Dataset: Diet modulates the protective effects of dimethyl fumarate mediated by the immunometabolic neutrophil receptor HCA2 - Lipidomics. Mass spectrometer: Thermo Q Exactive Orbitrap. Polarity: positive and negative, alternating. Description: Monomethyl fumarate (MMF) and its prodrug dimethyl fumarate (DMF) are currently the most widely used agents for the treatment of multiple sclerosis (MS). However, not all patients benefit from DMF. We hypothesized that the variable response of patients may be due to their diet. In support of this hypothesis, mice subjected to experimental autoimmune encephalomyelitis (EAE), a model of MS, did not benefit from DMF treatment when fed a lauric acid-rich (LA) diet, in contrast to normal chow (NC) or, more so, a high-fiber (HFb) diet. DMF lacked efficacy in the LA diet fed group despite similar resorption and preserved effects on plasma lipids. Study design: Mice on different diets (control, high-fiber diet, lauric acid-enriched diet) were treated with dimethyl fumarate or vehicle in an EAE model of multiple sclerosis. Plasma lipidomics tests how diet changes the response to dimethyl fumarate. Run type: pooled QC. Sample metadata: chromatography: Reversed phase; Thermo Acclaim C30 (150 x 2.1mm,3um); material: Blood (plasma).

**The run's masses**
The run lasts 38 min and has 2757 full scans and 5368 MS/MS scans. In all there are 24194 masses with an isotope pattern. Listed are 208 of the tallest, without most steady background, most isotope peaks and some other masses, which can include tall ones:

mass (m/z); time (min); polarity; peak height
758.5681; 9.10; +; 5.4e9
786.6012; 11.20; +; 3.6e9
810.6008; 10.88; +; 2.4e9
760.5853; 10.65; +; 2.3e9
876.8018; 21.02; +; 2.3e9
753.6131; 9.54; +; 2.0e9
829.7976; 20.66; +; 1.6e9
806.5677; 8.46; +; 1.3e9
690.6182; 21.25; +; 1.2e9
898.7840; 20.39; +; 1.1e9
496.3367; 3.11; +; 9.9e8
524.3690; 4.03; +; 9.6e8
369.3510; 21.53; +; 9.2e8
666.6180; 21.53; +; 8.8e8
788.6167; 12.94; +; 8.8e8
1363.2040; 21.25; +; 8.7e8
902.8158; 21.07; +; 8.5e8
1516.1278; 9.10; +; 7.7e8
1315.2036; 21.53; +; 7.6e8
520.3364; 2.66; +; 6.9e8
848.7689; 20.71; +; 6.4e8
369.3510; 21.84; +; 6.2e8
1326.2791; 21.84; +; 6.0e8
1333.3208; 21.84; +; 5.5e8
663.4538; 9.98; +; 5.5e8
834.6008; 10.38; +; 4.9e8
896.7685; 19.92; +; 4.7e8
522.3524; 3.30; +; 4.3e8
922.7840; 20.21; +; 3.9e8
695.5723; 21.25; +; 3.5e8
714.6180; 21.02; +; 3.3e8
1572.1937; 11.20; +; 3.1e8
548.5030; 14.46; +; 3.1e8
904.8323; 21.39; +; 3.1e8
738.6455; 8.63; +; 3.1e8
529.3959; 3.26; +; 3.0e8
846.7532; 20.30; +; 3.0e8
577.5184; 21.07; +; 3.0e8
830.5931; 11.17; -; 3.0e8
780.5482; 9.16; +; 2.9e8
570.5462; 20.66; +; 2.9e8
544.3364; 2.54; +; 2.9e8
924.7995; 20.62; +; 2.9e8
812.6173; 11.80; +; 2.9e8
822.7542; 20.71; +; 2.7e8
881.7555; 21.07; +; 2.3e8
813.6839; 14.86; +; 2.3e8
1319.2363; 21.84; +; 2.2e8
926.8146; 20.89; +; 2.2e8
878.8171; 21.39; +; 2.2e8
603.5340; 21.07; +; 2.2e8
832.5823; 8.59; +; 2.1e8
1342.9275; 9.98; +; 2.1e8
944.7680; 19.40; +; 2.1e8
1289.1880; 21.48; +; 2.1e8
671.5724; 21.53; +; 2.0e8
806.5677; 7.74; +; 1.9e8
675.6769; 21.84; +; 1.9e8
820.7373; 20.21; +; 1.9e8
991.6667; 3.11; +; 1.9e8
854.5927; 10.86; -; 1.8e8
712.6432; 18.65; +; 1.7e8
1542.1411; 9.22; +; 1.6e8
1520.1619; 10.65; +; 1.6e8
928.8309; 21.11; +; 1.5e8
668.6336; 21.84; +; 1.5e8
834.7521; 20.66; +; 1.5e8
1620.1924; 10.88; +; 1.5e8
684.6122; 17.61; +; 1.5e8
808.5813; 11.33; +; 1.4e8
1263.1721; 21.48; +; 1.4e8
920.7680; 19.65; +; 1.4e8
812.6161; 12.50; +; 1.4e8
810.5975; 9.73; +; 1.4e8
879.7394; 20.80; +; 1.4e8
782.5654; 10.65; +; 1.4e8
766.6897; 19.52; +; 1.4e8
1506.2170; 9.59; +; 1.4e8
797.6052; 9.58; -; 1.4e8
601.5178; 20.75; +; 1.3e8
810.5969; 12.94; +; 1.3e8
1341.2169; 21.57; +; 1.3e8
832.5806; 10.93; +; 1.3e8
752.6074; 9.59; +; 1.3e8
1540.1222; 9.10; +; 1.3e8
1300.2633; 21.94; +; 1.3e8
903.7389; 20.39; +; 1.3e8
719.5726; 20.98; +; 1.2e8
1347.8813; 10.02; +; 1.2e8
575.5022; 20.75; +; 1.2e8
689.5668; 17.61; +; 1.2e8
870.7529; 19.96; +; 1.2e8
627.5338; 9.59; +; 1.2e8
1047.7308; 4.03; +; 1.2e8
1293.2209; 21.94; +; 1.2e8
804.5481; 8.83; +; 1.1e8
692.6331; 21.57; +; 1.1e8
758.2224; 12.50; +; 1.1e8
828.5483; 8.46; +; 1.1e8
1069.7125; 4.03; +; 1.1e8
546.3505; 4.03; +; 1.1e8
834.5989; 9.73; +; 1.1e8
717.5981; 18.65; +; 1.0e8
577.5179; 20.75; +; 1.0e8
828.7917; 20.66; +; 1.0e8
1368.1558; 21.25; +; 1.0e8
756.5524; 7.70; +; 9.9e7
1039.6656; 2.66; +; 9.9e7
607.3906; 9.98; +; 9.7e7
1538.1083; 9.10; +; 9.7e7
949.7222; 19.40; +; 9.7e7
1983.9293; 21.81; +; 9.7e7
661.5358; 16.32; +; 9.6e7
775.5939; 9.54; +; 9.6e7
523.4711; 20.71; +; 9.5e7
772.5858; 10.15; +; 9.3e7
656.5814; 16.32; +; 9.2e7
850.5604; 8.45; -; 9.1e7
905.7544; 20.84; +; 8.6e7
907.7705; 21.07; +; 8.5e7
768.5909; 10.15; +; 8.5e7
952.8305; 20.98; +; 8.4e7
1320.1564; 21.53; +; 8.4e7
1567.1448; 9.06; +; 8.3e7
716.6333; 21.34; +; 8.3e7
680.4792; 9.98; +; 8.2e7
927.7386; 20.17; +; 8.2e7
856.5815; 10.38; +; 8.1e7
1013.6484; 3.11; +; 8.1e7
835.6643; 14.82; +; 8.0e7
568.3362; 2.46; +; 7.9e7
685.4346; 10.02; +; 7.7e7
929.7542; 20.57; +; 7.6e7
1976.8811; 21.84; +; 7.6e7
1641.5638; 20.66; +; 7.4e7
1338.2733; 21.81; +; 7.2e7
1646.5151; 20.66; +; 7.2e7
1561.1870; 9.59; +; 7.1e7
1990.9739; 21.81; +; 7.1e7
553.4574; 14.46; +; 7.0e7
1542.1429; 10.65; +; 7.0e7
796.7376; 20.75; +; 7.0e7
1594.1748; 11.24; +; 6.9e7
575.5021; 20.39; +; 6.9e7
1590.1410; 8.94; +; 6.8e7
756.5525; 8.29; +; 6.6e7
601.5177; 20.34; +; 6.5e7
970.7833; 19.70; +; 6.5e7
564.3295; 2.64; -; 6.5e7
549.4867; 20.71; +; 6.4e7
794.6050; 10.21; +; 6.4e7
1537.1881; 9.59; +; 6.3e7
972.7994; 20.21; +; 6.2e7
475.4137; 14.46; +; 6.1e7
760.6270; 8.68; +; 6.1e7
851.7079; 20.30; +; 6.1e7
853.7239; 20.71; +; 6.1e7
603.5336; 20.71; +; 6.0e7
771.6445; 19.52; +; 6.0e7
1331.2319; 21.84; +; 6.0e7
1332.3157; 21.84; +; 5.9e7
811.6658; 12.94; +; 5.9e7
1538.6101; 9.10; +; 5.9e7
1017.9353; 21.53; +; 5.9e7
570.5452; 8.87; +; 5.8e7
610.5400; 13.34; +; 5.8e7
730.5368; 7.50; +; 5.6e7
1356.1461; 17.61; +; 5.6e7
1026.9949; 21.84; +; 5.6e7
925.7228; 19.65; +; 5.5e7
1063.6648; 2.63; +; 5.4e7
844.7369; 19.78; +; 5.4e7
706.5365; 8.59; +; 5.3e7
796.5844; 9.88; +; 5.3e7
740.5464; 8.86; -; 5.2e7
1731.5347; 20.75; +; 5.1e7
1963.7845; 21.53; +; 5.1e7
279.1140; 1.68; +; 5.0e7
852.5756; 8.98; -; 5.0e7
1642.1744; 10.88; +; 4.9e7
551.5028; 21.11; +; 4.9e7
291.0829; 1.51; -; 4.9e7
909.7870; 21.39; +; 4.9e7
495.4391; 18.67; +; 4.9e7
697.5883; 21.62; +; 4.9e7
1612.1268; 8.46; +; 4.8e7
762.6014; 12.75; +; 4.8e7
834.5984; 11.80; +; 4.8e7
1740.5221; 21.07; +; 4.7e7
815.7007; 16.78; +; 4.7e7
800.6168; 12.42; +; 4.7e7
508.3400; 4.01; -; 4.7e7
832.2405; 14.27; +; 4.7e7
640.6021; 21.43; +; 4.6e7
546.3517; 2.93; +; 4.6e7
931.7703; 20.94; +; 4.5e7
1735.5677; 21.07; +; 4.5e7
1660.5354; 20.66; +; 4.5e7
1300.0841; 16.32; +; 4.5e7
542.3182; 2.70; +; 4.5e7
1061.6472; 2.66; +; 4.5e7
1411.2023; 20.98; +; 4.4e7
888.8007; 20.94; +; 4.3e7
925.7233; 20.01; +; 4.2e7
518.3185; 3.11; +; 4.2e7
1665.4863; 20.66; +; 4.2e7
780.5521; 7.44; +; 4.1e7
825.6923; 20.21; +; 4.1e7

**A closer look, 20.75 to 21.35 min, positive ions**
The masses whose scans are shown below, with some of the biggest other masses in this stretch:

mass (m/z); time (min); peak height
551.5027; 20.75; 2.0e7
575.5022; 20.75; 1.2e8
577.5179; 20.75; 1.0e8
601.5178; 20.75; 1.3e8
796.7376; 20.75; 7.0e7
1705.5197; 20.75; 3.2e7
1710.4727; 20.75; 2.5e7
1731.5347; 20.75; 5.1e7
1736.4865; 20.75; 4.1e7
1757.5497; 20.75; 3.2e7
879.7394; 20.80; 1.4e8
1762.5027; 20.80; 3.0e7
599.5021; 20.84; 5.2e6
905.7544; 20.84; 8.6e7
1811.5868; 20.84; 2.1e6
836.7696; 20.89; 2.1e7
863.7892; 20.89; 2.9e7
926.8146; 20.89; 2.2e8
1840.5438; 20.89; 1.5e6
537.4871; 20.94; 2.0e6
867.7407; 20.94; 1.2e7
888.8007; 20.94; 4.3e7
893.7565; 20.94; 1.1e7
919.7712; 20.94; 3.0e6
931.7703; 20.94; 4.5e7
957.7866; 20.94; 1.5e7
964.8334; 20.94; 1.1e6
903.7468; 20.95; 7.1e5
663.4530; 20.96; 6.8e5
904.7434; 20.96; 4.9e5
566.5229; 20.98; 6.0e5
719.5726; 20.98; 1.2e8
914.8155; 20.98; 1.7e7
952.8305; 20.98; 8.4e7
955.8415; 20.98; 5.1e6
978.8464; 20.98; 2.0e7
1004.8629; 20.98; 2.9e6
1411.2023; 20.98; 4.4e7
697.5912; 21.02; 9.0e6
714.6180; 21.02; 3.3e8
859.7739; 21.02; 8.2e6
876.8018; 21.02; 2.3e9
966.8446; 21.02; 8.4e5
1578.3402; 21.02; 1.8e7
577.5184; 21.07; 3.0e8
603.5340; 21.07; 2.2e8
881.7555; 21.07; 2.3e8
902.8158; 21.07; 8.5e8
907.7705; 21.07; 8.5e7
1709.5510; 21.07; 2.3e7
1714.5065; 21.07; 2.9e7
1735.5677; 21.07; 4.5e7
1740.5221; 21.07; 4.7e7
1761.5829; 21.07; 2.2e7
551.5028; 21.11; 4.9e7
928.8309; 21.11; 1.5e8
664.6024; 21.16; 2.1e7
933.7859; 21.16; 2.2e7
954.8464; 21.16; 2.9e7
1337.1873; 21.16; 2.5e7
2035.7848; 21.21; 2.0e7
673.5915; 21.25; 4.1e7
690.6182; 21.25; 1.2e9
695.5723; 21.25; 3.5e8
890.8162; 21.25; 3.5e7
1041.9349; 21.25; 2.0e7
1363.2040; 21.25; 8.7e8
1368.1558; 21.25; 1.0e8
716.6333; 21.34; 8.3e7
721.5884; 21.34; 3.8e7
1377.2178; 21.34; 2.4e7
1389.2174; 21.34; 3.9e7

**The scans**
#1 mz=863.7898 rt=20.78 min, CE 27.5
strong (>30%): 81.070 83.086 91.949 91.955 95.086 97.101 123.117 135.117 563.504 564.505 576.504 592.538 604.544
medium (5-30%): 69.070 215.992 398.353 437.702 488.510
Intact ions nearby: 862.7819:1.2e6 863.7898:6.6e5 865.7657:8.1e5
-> The ion is C54H104NO6+. The selected precursor is its M+1 isotope peak. Confidence 0.93.

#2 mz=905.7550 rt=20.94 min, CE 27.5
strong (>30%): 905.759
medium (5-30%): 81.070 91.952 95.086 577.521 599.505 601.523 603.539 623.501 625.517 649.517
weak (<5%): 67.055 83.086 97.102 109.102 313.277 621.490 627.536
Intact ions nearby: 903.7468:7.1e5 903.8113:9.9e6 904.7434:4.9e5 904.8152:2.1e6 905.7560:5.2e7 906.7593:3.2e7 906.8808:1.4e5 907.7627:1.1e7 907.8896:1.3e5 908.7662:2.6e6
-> C57H102NaO6+; most likely C57H102O6 as [M+Na]+. No structure assigned. Confidence 0.90.
Peaks:
905.759 C57H102NaO6+ (precursor)
649.517 C41H70NaO4+
621.490 C39H66NaO4+
313.277 C19H37O3+
109.102 C8H13+
97.102 C7H13+
95.086 C7H11+
83.086 C6H11+
81.070 C6H9+
67.055 C5H7+

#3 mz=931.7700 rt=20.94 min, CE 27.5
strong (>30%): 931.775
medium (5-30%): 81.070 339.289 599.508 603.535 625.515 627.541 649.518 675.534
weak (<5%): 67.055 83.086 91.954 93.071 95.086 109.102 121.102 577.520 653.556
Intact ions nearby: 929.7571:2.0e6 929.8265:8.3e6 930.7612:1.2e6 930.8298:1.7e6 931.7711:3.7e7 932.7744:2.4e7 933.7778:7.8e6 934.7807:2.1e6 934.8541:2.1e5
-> Ion formula probably C59H104NaO6+.
Peaks:
931.775 C59H104NaO6+ (precursor)
675.534 C43H72NaO4+
653.556 C43H73O4+
627.541 C41H71O4+
625.515 C39H70NaO4+
599.508 C39H67O4+
121.102 C9H13+
109.102 C8H13+
95.086 C7H11+
93.071 C7H9+
83.086 C6H11+
81.070 C6H9+
67.055 C5H7+

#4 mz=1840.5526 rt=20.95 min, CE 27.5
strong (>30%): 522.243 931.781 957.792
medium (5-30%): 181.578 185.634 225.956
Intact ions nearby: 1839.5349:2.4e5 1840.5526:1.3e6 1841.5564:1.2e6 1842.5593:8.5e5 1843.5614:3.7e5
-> Ion formula probably C118H208NaO12+. This ion alone may not settle the call. Some main peaks are unassigned, so the spectrum may be mixed.

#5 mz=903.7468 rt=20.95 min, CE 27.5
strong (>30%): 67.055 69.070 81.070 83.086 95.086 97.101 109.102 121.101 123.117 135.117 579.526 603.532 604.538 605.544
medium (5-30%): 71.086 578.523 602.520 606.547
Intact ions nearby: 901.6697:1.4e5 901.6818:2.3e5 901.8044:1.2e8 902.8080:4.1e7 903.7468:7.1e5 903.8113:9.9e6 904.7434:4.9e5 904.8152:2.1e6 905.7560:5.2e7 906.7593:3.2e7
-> C57H100NaO6+; most likely C57H100O6 as [M+Na]+. No structure assigned. Confidence 0.72. The spectrum may be mixed.
Peaks:
135.117 C10H15+
123.117 C9H15+
121.101 C9H13+
109.102 C8H13+
97.101 C7H13+
95.086 C7H11+
83.086 C6H11+
81.070 C6H9+
71.086 C5H11+
69.070 C5H9+
67.055 C5H7+

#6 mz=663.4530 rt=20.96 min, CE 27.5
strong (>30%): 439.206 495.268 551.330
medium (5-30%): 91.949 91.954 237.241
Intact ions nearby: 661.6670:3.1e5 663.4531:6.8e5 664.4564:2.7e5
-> [M+H]+ of C42H63O4P, probably Tris(2,4-di-tert-butylphenyl)phosphate, CC(C)(C)c1ccc(OP(=O)(Oc2ccc(C(C)(C)C)cc2C(C)(C)C)Oc2ccc(C(C)(C)C)cc2C(C)(C)C)c(C(C)(C)C)c1. Confidence 0.77. Likely class: Organic phosphoric acids and derivatives.
Structure candidates for C42H63O4P [M+H]+, most likely first:
Tris(2,4-di-tert-butylphenyl)phosphate, CC(C)(C)c1ccc(OP(=O)(Oc2ccc(C(C)(C)C)cc2C(C)(C)C)Oc2ccc(C(C)(C)C)cc2C(C)(C)C)c(C(C)(C)C)c1 (0.77)
tris(3,5-ditert-butylphenyl) phosphate, CC(C)(C)c1cc(OP(=O)(Oc2cc(C(C)(C)C)cc(C(C)(C)C)c2)Oc2cc(C(C)(C)C)cc(C(C)(C)C)c2)cc(C(C)(C)C)c1 (0.04)
something else (0.19)
Peaks:
551.330 C34H48O4P+
495.268 C30H40O4P+
439.206 C26H32O4P+

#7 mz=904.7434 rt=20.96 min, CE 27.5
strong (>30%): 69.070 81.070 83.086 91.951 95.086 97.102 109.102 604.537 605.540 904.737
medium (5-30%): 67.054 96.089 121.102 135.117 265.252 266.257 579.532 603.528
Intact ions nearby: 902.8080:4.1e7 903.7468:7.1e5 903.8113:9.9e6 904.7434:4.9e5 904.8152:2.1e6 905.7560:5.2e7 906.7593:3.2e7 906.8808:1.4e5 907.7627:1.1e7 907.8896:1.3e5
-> Ion formula probably C57H100NaO6+. The selected precursor is its M+1 isotope peak. Confidence 0.73. The spectrum may be mixed.

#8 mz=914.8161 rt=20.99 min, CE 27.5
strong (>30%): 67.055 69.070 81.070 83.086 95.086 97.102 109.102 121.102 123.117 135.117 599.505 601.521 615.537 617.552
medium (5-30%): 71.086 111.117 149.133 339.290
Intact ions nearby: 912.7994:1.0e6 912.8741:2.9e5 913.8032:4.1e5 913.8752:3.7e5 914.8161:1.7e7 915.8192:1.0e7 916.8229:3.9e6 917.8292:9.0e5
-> Lipid: TG 55:4 (C58H104O6, [M+NH4]+). Only the total of carbons and double bonds is known.
Peaks:
617.552 C40H73O4+
615.537 C40H71O4+
601.521 C39H69O4+
599.505 C39H67O4+
339.290 C21H39O3+
149.133 C11H17+
135.117 C10H15+
123.117 C9H15+
121.102 C9H13+
111.117 C8H15+
109.102 C8H13+
97.102 C7H13+
95.086 C7H11+
83.086 C6H11+
81.070 C6H9+
71.086 C5H11+
69.070 C5H9+
67.055 C5H7+

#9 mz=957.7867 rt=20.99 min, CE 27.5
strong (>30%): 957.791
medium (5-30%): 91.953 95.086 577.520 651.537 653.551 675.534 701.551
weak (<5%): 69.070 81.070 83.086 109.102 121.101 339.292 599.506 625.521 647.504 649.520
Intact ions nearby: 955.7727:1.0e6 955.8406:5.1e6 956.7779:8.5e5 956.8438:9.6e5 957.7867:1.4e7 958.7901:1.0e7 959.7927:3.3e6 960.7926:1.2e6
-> Ion formula probably C61H106NaO6+.
Peaks:
957.791 C61H106NaO6+ (precursor)
701.551 C45H74NaO4+
339.292 C21H39O3+
121.101 C9H13+
109.102 C8H13+
95.086 C7H11+
83.086 C6H11+
81.070 C6H9+
69.070 C5H9+

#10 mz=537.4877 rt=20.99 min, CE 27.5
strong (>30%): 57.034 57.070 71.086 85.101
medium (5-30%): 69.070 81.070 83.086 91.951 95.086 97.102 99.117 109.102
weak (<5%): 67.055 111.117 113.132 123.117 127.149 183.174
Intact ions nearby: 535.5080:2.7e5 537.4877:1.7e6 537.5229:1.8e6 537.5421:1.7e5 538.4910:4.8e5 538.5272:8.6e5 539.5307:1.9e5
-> Ion formula probably C34H65O4+. The spectrum may be mixed.
Peaks:
109.102 C8H13+
99.117 C7H15+
97.102 C7H13+
95.086 C7H11+
85.101 C6H13+
83.086 C6H11+
81.070 C6H9+
71.086 C5H11+
69.070 C5H9+
57.070 C4H9+
57.034 C3H5O+

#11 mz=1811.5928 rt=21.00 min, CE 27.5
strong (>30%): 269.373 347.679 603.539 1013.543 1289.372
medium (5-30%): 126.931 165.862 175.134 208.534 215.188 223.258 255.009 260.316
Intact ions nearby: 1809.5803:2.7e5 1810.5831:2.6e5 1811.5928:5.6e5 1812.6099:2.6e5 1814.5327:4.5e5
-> The ion is C116H212NO12+. This ion alone may not settle the call. Some main peaks are unassigned, so the spectrum may be mixed.

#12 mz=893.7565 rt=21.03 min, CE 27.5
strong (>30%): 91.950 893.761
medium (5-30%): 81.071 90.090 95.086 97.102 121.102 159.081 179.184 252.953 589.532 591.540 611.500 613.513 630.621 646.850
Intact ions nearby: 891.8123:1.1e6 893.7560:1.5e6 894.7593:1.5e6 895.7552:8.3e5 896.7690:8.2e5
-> The ion is C56H102NaO6+. This ion alone may not settle the call.

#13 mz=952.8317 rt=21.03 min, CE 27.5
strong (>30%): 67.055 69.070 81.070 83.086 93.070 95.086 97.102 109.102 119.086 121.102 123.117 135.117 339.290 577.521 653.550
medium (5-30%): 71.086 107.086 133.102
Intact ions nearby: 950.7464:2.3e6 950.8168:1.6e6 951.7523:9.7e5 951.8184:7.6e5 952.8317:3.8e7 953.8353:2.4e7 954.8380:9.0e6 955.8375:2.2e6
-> Level 3: TG 58:6 | C61H106O6 | [M+NH4]+. Sum composition; the individual chains are not resolved.
Peaks:
653.550 C43H73O4+
577.521 C37H69O4+
339.290 C21H39O3+
135.117 C10H15+
133.102 C10H13+
123.117 C9H15+
121.102 C9H13+
119.086 C9H11+
109.102 C8H13+
107.086 C8H11+
97.102 C7H13+
95.086 C7H11+
93.070 C7H9+
83.086 C6H11+
81.070 C6H9+
71.086 C5H11+
69.070 C5H9+
67.055 C5H7+

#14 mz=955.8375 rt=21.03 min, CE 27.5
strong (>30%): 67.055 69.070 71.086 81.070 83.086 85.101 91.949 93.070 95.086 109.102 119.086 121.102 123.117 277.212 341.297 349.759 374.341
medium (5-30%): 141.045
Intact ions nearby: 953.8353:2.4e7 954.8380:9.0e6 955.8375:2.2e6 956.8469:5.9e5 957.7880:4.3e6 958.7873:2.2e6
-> Ion formula probably C60H111N2O6+. This ion alone may not settle the call. Confidence 0.85.
Peaks:
374.341 C25H44NO+
341.297 C23H37N2+
277.212 C13H29N2O4+
141.045 C9H5N2+
123.117 C9H15+
121.102 C9H13+
119.086 C9H11+
109.102 C8H13+
95.086 C7H11+
93.070 C7H9+
85.101 C6H13+
83.086 C6H11+
81.070 C6H9+
71.086 C5H11+
69.070 C5H9+
67.055 C5H7+

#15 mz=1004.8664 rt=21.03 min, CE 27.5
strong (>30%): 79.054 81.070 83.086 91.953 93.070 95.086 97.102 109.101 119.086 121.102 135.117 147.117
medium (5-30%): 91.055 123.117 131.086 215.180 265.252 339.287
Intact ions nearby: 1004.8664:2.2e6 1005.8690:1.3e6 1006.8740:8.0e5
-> Ion formula probably C65H114NO6+.
Peaks:
265.252 C18H33O+
215.180 C16H23+
147.117 C11H15+
135.117 C10H15+
131.086 C10H11+
123.117 C9H15+
121.102 C9H13+
119.086 C9H11+
109.101 C8H13+
97.102 C7H13+
95.086 C7H11+
93.070 C7H9+
91.055 C7H7+
83.086 C6H11+
81.070 C6H9+
79.054 C6H7+

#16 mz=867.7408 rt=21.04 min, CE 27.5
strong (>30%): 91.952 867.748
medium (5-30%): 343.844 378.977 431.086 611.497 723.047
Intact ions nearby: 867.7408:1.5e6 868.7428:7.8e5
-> The ion is C54H100NaO6+. This ion alone may not settle the call. Some main peaks are unassigned, so the spectrum may be mixed.

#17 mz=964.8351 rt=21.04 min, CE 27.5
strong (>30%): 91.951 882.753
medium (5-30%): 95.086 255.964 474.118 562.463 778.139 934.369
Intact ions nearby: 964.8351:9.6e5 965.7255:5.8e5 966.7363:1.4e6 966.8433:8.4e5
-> Ion formula probably C62H110NO6+. Some main peaks are unassigned, so the spectrum may be mixed.

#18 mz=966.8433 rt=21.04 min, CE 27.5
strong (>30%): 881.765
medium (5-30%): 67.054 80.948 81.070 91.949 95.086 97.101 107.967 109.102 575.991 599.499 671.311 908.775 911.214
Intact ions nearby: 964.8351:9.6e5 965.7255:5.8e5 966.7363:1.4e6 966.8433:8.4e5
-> Ion formula probably C62H110NO6+. The spectrum may be mixed.

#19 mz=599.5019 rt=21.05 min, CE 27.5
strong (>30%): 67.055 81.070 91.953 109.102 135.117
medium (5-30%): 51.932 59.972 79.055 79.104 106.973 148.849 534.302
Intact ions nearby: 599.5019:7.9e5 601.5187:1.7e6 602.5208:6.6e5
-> No confident formula. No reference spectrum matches.

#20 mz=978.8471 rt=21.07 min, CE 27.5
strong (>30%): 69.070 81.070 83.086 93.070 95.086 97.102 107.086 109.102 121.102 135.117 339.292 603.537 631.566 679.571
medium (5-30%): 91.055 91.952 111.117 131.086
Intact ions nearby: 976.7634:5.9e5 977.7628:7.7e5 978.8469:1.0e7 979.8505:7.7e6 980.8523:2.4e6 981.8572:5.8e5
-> triacylglycerol; TG 60:7; C63H108O6; [M+NH4]+. Only the total of carbons and double bonds is known.
Peaks:
679.571 C45H75O4+
631.566 C41H75O4+
603.537 C39H71O4+
339.292 C21H39O3+
135.117 C10H15+
131.086 C10H11+
121.102 C9H13+
111.117 C8H15+
109.102 C8H13+
107.086 C8H11+
97.102 C7H13+
95.086 C7H11+
93.070 C7H9+
91.055 C7H7+
83.086 C6H11+
81.070 C6H9+
69.070 C5H9+

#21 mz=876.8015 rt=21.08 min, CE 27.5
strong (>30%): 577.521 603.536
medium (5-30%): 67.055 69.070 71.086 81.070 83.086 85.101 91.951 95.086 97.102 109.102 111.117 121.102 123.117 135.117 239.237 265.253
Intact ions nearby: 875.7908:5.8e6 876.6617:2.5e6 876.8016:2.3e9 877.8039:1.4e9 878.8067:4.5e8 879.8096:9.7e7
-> Level 3: TG 52:2 | C55H102O6 | [M+NH4]+. Sum composition; the individual chains are not resolved.
Peaks:
603.536 C39H71O4+
577.521 C37H69O4+
265.253 C18H33O+
239.237 C16H31O+
135.117 C10H15+
123.117 C9H15+
121.102 C9H13+
111.117 C8H15+
109.102 C8H13+
97.102 C7H13+
95.086 C7H11+
85.101 C6H13+
83.086 C6H11+
81.070 C6H9+
71.086 C5H11+
69.070 C5H9+
67.055 C5H7+

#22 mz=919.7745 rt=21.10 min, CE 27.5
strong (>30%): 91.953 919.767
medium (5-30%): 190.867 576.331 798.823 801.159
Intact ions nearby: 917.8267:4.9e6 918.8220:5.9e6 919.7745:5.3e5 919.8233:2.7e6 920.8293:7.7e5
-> Elutes with scan 8, and the two masses fit one molecule, C58H104O6, as [M+NH4]+ there and [M+Na]+ here. So this ion is probably C58H104NaO6+.

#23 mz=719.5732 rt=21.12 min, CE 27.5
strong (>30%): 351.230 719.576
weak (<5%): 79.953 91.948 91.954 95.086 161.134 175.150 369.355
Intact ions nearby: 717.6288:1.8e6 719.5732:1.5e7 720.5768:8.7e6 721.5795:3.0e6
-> Probably CE 22:6, C49H76O2, as [M+Na]+. Confidence 0.76.
Peaks:
719.576 C49H76NaO2+ (precursor)
369.355 C27H45+
161.134 C12H17+

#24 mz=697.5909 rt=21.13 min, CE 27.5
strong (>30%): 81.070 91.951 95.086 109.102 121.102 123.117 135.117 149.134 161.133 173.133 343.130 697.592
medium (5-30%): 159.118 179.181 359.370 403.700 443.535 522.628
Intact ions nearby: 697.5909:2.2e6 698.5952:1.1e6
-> No confident formula. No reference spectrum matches.

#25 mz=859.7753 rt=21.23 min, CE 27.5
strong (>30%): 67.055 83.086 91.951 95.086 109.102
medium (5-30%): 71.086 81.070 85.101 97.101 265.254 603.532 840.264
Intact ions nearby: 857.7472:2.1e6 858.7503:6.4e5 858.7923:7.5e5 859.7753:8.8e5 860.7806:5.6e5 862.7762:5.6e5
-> Appears at about the same time as scan 21, and together they fit one molecule, C55H102O6, as [M+NH4]+ there and [M+H]+ here. So this ion is probably C55H103O6+.
Peaks:
603.532 C39H71O4+
265.254 C18H33O+
109.102 C8H13+
97.101 C7H13+
95.086 C7H11+
85.101 C6H13+
83.086 C6H11+
81.070 C6H9+
71.086 C5H11+
67.055 C5H7+

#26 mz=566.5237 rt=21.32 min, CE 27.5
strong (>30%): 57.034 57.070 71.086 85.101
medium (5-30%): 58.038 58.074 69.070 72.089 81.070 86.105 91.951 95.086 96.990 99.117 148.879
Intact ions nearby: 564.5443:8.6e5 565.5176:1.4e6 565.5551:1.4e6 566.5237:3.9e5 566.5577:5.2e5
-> No confident formula. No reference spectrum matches. The spectrum may be mixed.

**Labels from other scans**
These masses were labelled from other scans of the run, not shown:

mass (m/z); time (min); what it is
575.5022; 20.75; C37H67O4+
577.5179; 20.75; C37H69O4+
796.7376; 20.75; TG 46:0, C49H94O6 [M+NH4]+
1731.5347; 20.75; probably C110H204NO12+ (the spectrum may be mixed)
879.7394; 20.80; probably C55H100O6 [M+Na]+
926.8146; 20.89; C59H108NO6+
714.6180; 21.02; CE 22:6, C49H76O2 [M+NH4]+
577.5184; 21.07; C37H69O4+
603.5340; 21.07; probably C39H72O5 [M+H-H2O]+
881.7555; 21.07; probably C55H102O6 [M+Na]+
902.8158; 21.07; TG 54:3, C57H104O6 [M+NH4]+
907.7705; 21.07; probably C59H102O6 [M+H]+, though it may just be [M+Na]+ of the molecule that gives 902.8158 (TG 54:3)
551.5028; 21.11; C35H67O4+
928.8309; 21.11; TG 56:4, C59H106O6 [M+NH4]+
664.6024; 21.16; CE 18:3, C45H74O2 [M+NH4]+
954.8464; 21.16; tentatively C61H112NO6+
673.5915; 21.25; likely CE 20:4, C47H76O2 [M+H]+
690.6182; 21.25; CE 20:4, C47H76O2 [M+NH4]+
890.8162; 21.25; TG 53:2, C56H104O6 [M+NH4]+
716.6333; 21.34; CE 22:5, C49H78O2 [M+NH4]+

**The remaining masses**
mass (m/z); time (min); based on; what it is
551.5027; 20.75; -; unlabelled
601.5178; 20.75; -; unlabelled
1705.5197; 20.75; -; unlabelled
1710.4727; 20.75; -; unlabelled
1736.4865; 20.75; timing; probably [2M+Na]+ of the molecule that gives 879.7394 (C55H100O6)
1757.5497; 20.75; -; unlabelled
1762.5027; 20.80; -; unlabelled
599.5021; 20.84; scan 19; unlabelled
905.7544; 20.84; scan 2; probably C57H102O6 [M+Na]+
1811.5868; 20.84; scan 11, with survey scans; probably an isotope peak of 1810.5807, and not the ion that its scan alone suggests
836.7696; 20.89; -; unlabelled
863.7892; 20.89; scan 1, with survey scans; probably an isotope peak of 862.7857
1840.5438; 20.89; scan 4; tentatively C118H208NaO12+ (the spectrum may be mixed)
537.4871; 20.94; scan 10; tentatively C34H65O4+ (the spectrum may be mixed)
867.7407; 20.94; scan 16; probably C54H100NaO6+ (the spectrum may be mixed)
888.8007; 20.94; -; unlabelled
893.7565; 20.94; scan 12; probably C56H102NaO6+
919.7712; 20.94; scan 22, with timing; probably [M+Na]+ of the molecule that gives 914.8155 (TG 55:4)
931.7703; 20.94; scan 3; tentatively C59H104NaO6+
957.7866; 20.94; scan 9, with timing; probably [M+Na]+ of the molecule that gives 952.8305 (TG 58:6)
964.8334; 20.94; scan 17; tentatively C62H110NO6+ (the spectrum may be mixed)
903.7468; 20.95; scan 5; probably C57H100O6 [M+Na]+ (the spectrum may be mixed)
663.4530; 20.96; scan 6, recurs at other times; likely Tris(2,4-di-tert-butylphenyl)phosphate, C42H63O4P [M+H]+, usually a lab contaminant (perhaps background, or a peak's tail)
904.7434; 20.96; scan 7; perhaps an isotope peak of C57H100NaO6+
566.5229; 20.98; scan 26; unlabelled
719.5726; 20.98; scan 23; likely CE 22:6, C49H76O2 [M+Na]+
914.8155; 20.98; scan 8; TG 55:4, C58H104O6 [M+NH4]+
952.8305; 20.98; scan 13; TG 58:6, C61H106O6 [M+NH4]+
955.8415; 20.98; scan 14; tentatively C60H111N2O6+
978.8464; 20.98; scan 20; TG 60:7, C63H108O6 [M+NH4]+
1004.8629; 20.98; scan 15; tentatively C65H114NO6+
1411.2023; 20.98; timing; probably [2M+NH4]+ of the molecule that gives 719.5726 (likely CE 22:6)
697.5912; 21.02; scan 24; unlabelled
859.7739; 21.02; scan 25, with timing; probably [M+H]+ of the molecule that gives 876.8018 (TG 52:2)
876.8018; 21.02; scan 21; TG 52:2, C55H102O6 [M+NH4]+
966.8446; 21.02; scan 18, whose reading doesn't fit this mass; unlabelled
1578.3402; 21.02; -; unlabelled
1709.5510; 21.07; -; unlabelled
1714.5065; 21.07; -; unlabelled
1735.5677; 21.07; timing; probably [2M+NH4]+ of the molecule that gives 881.7555 (C55H102O6)
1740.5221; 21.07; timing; probably [2M+Na]+ of the molecule that gives 881.7555 (C55H102O6)
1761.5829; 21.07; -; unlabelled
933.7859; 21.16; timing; probably [M+Na]+ of the molecule that gives 928.8309 (TG 56:4)
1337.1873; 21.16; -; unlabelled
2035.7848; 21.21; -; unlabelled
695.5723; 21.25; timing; probably [M+Na]+ of the molecule that gives 690.6182 (CE 20:4)
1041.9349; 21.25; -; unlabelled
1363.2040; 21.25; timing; probably [2M+NH4]+ of the molecule that gives 690.6182 (CE 20:4)
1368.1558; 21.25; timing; probably [2M+Na]+ of the molecule that gives 690.6182 (CE 20:4)
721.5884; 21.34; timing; probably [M+Na]+ of the molecule that gives 716.6333 (CE 22:5)
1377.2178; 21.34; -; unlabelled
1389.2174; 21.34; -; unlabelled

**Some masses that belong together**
- At 20.80 min, 2 masses probably come from one molecule, C55H100O6: 879.7394 [M+Na]+ and 1736.4865 [2M+Na]+.
- At 20.98 min, 2 masses probably come from one molecule, likely CE 22:6 (C49H76O2): 719.5726 [M+Na]+ and 1411.2023 [2M+NH4]+.
- At 20.98 min, 2 masses probably come from one molecule, TG 58:6 (C61H106O6): 952.8305 [M+NH4]+ and 957.7866 [M+Na]+.
- At 20.98 min, 2 masses probably come from one molecule, TG 55:4 (C58H104O6): 914.8155 [M+NH4]+ and 919.7712 [M+Na]+.
- At 21.02 min, 2 masses probably come from one molecule, TG 52:2 (C55H102O6): 876.8018 [M+NH4]+ and 859.7739 [M+H]+.
- At 21.07 min, 3 masses probably come from one molecule, C55H102O6: 881.7555 [M+Na]+, 1740.5221 [2M+Na]+ and 1735.5677 [2M+NH4]+.
- At 21.11 min, 2 masses probably come from one molecule, TG 56:4 (C59H106O6): 928.8309 [M+NH4]+ and 933.7859 [M+Na]+.
- At 21.25 min, 4 masses probably come from one molecule, CE 20:4 (C47H76O2): 690.6182 [M+NH4]+, 695.5723 [M+Na]+, 1368.1558 [2M+Na]+ and 1363.2040 [2M+NH4]+.
- At 21.34 min, 2 masses probably come from one molecule, CE 22:5 (C49H78O2): 716.6333 [M+NH4]+ and 721.5884 [M+Na]+.